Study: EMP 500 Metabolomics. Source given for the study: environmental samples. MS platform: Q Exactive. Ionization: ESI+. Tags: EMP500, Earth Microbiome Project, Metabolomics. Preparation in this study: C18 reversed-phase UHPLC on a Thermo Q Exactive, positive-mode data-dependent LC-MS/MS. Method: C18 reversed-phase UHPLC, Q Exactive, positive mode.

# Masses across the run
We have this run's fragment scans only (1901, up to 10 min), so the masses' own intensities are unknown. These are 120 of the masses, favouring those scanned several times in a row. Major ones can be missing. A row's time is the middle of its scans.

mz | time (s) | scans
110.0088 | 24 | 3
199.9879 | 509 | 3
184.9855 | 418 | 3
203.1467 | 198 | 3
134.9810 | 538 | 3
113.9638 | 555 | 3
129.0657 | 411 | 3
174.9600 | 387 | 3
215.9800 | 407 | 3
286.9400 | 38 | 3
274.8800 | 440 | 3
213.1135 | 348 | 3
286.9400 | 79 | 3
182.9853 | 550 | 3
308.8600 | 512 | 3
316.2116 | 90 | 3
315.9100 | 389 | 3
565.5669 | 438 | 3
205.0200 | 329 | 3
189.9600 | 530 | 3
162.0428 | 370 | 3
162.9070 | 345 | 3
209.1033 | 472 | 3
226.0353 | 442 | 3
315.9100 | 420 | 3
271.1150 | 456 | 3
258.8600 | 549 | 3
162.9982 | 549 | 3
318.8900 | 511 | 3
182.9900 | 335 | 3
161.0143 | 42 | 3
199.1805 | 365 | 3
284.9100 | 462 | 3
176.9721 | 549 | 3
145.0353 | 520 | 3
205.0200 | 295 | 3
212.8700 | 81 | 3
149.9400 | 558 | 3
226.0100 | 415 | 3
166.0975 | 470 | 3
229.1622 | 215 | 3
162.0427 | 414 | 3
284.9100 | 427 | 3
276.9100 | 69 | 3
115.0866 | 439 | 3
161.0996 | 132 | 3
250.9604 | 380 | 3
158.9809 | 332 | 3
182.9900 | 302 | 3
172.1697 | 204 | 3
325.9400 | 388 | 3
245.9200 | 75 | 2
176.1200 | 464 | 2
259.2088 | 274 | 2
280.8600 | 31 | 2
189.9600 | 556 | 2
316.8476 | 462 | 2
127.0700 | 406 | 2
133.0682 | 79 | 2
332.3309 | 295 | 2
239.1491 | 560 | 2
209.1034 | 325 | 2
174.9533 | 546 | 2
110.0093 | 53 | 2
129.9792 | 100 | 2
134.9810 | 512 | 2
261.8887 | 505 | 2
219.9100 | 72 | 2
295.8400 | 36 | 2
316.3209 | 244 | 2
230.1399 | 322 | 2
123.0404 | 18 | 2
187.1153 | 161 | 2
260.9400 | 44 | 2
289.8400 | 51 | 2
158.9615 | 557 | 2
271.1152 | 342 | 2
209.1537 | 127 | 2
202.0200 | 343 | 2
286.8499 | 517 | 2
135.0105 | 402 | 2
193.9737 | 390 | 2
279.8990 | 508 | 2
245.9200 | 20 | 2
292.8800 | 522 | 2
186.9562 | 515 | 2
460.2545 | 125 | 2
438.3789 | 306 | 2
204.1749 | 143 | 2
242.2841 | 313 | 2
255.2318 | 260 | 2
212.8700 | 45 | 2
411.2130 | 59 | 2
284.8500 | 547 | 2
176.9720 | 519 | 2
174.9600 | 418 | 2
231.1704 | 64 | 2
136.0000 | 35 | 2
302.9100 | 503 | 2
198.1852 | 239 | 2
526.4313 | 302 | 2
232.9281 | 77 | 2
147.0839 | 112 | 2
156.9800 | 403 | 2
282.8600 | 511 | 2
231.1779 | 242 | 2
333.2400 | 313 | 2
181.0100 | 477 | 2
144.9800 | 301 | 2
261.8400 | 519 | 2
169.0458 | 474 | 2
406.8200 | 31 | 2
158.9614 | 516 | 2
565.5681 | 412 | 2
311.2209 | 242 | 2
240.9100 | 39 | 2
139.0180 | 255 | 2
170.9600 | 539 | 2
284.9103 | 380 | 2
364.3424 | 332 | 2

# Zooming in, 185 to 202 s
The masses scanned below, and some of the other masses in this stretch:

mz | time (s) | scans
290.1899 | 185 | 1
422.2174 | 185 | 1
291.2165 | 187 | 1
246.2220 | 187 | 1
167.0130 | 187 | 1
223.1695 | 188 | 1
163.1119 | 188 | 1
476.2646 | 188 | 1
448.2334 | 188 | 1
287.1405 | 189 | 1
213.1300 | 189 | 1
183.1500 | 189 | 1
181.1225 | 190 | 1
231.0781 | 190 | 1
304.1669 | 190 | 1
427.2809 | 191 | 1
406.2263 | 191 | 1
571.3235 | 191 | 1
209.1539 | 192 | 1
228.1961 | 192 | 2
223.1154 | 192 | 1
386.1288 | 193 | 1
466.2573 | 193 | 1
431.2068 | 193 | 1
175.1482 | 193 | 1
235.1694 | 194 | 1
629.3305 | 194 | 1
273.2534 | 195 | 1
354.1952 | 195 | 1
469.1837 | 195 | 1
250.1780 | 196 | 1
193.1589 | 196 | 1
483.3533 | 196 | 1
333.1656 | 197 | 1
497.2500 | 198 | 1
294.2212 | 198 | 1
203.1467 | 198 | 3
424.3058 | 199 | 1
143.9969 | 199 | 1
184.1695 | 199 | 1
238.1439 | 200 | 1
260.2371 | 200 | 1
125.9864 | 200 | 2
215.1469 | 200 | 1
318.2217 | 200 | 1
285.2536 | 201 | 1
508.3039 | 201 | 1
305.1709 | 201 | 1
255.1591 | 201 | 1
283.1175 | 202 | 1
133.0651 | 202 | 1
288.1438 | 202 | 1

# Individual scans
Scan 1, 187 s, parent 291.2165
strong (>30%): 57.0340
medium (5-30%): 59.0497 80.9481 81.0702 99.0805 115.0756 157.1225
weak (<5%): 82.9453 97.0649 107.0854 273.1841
Peaks explained: 157.1225 C9H17O2+, 115.0756 C6H11O2+, 99.0805 C6H11O+, 81.0702 C6H9+, 59.0497 C3H7O+, 57.0340 C3H5O+. Ion C15H31O5+, likely [M+H]+ of C15H30O5; structure open. (p = 0.89).
Possible structures (probability): 0.34 C=CCOCC(C)OCC(C)OCC(C)OCC(C)O as [M+H]+ | 0.12 2-[2-[2-(2-prop-2-enoxypropoxy)propoxy]propoxy]propan-1-ol, C=CCOC(C)COC(C)COC(C)COC(C)CO as [M+H]+ | 0.07 PPG (5), CC(O)COC(C)COC(C)COC(C)COC(C)CO as [M+H-H2O]+ | 0.47 something else

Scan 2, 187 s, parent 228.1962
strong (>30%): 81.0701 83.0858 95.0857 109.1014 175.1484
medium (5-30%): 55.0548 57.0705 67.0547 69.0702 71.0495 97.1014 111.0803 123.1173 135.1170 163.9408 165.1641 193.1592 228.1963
Ion formula C13H26NO2+; adduct and structure open. (p = 1.00)

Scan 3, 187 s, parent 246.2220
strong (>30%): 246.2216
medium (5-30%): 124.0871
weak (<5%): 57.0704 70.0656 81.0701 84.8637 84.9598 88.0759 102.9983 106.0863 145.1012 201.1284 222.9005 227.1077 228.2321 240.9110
Fragments with one fitting formula: 145.1012 C11H13+, 70.0656 C4H8N+.

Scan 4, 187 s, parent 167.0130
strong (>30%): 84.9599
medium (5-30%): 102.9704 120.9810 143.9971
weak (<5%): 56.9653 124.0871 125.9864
Likely inorganic or metal-containing ion. (p = 0.80)

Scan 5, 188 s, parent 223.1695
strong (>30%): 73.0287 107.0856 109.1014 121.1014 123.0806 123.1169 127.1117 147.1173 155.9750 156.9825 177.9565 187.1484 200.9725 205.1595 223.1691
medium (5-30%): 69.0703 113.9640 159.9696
Precursor loses H2O to 205.1595, 2 H2O to 187.1484. Assigned ions: 127.1117 C8H15O+, 109.1014 C8H13+, 107.0856 C8H11+. Ion C14H23O2+, likely [M+H]+ of C14H22O2; structure open. (p = 0.80)

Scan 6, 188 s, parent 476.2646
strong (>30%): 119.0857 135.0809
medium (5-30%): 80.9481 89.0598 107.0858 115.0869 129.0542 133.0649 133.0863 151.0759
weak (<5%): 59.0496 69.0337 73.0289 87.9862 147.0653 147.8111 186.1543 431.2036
Ion formula probably C26H38NO7+. (p = 0.61)

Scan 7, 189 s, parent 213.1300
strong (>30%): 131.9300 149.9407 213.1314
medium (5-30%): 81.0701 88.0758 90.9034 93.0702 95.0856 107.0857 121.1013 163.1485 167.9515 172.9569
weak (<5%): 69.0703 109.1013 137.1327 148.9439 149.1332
Ion formula C12H21OS+; adduct and structure open. A better scan would help confirm this.

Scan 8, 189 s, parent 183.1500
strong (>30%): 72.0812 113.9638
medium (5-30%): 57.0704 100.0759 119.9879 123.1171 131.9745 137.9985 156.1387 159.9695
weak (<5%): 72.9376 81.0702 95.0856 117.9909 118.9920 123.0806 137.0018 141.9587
Ion C10H19N2O+, likely [M+H]+ of C10H18N2O; structure open. (p = 0.94)

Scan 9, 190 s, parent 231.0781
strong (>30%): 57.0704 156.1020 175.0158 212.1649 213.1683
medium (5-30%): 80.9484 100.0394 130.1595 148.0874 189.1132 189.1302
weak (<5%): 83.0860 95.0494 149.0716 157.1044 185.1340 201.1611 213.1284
Precursor loses C4H8 to 175.0158. Ion formula probably C10H16O4P+. A better scan would help confirm this.

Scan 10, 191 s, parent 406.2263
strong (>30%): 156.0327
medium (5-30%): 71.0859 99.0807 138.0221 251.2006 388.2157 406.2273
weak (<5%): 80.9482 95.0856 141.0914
Precursor loses H2O to 388.2157. Fragments with one fitting formula: 99.0807 C6H11O+, 71.0859 C5H11+. Formula candidates: C19H36NO6S+ 0.48.

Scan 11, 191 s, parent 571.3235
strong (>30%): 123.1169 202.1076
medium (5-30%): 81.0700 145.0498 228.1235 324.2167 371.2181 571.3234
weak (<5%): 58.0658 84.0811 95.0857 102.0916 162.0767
Fragments with one fitting formula: 123.1169 C9H15+, 81.0700 C6H9+. Formula candidates: C28H47N2O10+ 0.26.

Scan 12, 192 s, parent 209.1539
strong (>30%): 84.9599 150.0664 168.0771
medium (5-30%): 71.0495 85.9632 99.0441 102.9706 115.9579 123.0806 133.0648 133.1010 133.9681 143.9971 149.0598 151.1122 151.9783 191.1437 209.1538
Precursor loses H2O to 191.1437. Ion formula probably C13H21O2+. A better scan would help confirm this. Some main peaks are unassigned, so the spectrum may be mixed.

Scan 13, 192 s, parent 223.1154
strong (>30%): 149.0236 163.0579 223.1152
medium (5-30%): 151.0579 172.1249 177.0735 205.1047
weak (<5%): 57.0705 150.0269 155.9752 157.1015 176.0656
Precursor loses C2H6O to 177.0735. Ion formula C13H19OS+; adduct and structure open. A better scan would help confirm this.

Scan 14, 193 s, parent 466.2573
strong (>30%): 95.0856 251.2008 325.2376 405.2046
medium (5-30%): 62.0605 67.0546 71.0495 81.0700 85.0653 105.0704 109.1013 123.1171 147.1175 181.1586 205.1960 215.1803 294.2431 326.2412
Precursor loses C2H8NO4P to 325.2376. Fragment formulas: 405.2046 C19H34O7P+, 325.2376 C19H33O4+, 251.2008 C16H27O2+, 95.0856 C7H11+. Likely the lipid PE 16:1 (C21H40NO8P, [M+H]+). (p = 0.82)

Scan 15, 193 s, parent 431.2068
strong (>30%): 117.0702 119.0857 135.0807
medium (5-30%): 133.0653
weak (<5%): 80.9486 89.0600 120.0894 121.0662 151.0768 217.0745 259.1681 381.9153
Fragment formulas: 135.0807 C9H11O+, 133.0653 C9H9O+, 119.0857 C9H11+, 117.0702 C9H9+. Ion formula probably C24H31O7+. (p = 0.63)

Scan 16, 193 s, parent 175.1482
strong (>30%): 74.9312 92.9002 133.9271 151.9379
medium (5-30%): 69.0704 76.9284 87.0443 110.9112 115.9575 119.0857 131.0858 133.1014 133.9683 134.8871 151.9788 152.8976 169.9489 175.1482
Precursor loses C3H6 to 133.1014. Ion formula C13H19+; adduct and structure open. A better scan would help confirm this. Some main peaks are unassigned, so the spectrum may be mixed.

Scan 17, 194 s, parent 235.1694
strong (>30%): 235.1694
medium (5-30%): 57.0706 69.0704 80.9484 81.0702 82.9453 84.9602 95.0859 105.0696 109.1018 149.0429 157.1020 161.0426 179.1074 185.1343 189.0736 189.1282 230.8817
Precursor loses C2H6O to 189.1282, C4H8 to 179.1074. Ion formula C15H23O2+; adduct and structure open.

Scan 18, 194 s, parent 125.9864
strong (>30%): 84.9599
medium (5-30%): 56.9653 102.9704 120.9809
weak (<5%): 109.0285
Likely calcium adduct ion: CaC3H4NO2+. (p = 0.65)

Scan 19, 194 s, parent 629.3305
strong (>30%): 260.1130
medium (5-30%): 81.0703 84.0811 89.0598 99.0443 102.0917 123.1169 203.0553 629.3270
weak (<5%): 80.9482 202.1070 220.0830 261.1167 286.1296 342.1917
Ion formula probably C30H49N2O12+. (p = 0.70)

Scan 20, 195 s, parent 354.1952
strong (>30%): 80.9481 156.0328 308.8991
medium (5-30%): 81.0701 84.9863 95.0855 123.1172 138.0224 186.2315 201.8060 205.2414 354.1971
Fragments with one fitting formula: 123.1172 C9H15+, 95.0855 C7H11+, 81.0701 C6H9+.

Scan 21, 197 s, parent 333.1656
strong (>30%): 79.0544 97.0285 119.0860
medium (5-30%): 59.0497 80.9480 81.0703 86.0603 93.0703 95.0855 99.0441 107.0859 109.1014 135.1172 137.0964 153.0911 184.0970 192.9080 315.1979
Ion formula probably C17H26NaO5+. Another ion of the same compound would help confirm this. (p = 0.66)

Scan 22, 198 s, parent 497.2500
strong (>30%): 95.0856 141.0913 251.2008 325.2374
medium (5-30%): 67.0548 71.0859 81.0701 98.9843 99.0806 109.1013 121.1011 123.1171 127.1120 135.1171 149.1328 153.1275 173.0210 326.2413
Fragments with one fitting formula: 141.0913 C8H13O2+, 109.1013 C8H13+, 95.0856 C7H11+, 81.0701 C6H9+, 71.0859 C5H11+. Formula candidates: C27H38NaO7+ 0.16.

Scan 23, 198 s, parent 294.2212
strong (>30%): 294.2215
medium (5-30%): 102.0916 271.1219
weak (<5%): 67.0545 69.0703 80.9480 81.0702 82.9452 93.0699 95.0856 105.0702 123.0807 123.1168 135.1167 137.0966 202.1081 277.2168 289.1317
Ion formula probably C21H28N+. A better scan would help confirm this.

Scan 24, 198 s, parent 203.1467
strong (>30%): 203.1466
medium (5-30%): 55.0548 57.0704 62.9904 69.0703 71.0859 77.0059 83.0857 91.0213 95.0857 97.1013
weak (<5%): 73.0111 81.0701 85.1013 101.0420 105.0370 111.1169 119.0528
Assigned ions: 97.1013 C7H13+, 77.0059 C2H5OS+, 69.0703 C5H9+. Ion C11H23OS+, likely [M+H]+ of C11H22OS; structure open. (p = 0.76)

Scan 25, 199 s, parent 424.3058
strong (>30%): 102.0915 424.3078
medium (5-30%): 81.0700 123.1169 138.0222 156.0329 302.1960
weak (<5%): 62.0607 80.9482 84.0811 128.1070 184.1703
Ion C24H42NO5+, likely [M+H]+ of C24H41NO5; structure open. (p = 0.89)

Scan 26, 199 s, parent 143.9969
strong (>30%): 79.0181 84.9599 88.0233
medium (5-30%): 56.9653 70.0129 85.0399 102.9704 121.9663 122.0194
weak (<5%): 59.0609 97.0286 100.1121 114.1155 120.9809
Fragments with one fitting formula: 79.0181 C5H3O+.

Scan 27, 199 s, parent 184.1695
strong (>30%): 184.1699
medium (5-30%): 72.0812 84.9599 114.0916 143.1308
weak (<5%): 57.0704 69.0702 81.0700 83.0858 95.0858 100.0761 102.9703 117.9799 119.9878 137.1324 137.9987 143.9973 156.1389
Precursor loses C2H4 to 156.1389. Peaks explained: 114.0916 C6H12NO+, 95.0858 C7H11+, 81.0700 C6H9+, 72.0812 C4H10N+. Ion C11H22NO+, likely [M+H]+ of C11H21NO; structure open. (p = 0.80)

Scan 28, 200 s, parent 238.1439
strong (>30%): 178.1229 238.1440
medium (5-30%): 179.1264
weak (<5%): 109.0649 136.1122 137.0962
Precursor loses C2H4O2 to 178.1229. Peaks explained: 178.1229 C11H16NO+, 136.1122 C9H14N+. Ion C13H20NO3+, likely [M+H]+ of C13H19NO3; structure open. (p = 0.86)

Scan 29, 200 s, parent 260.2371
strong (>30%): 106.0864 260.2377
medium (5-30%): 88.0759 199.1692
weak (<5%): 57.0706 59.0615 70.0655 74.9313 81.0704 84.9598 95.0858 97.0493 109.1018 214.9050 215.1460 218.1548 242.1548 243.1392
Ion formula probably C18H30N+. A better scan would help confirm this.

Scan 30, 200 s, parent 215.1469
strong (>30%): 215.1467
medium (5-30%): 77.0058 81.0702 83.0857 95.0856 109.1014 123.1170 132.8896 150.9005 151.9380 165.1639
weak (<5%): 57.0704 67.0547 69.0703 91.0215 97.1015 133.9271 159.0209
Ion formula probably C12H23OS+. (p = 0.65)

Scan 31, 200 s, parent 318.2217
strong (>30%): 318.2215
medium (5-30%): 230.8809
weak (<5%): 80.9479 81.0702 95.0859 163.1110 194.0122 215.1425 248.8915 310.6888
Ion formula probably C23H28N+. Another ion of the same compound would help confirm this.

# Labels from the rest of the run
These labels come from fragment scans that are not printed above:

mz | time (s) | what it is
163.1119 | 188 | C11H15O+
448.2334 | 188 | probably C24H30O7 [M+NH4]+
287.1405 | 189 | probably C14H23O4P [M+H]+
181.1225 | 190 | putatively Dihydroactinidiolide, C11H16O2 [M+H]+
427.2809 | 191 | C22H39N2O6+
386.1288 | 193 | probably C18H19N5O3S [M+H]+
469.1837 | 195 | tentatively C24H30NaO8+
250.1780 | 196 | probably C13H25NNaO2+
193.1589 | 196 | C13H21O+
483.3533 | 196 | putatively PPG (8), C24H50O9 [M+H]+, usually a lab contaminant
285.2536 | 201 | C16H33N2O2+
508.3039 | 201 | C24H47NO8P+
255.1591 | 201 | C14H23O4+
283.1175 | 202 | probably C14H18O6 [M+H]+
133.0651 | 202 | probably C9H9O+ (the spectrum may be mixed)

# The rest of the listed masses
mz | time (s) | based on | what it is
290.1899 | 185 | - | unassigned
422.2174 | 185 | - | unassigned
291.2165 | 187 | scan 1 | probably C15H30O5 [M+H]+
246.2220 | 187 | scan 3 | unassigned
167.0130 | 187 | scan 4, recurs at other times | probably an inorganic or metal-containing ion (perhaps background, or a peak's tail)
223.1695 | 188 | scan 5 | probably C14H22O2 [M+H]+
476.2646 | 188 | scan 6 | tentatively C26H38NO7+
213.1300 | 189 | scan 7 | probably C12H21OS+
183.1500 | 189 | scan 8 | probably C10H18N2O [M+H]+
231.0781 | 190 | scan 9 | tentatively C10H16O4P+
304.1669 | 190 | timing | probably [M+NH4]+ of the molecule that gives 287.1405 (C14H23O4P)
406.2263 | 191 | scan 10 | unassigned
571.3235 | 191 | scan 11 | unassigned
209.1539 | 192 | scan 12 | tentatively C13H21O2+ (the spectrum may be mixed)
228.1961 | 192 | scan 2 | C13H26NO2+
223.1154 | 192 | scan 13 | probably C13H19OS+
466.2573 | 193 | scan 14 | likely PE 16:1, C21H40NO8P [M+H]+
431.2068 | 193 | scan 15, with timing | probably [M+H]+ of the molecule that gives 448.2334 (C24H30O7)
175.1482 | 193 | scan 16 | probably C13H19+ (the spectrum may be mixed)
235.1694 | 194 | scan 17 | probably C15H23O2+
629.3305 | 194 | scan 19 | tentatively C30H49N2O12+
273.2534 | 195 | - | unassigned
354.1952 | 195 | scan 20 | unassigned
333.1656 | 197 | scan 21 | tentatively C17H26NaO5+
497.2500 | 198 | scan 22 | unassigned
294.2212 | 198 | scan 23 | tentatively C21H28N+
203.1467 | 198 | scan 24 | probably C11H22OS [M+H]+
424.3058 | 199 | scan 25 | probably C24H41NO5 [M+H]+
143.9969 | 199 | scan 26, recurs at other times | unassigned (perhaps background, or a peak's tail)
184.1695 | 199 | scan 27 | probably C11H21NO [M+H]+
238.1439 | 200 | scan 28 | probably C13H19NO3 [M+H]+
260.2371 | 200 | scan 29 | tentatively C18H30N+
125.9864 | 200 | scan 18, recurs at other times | probably a calcium adduct ion (perhaps background, or a peak's tail)
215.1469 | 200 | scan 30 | tentatively C12H23OS+
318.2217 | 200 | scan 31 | tentatively C23H28N+
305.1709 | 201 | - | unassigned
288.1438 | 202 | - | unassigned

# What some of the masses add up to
- At 188 s, 2 masses probably come from one molecule, C24H30O7: 448.2334 [M+NH4]+ and 431.2068 [M+H]+.
- At 189 s, 2 masses probably come from one molecule, C14H23O4P: 287.1405 [M+H]+ and 304.1669 [M+NH4]+.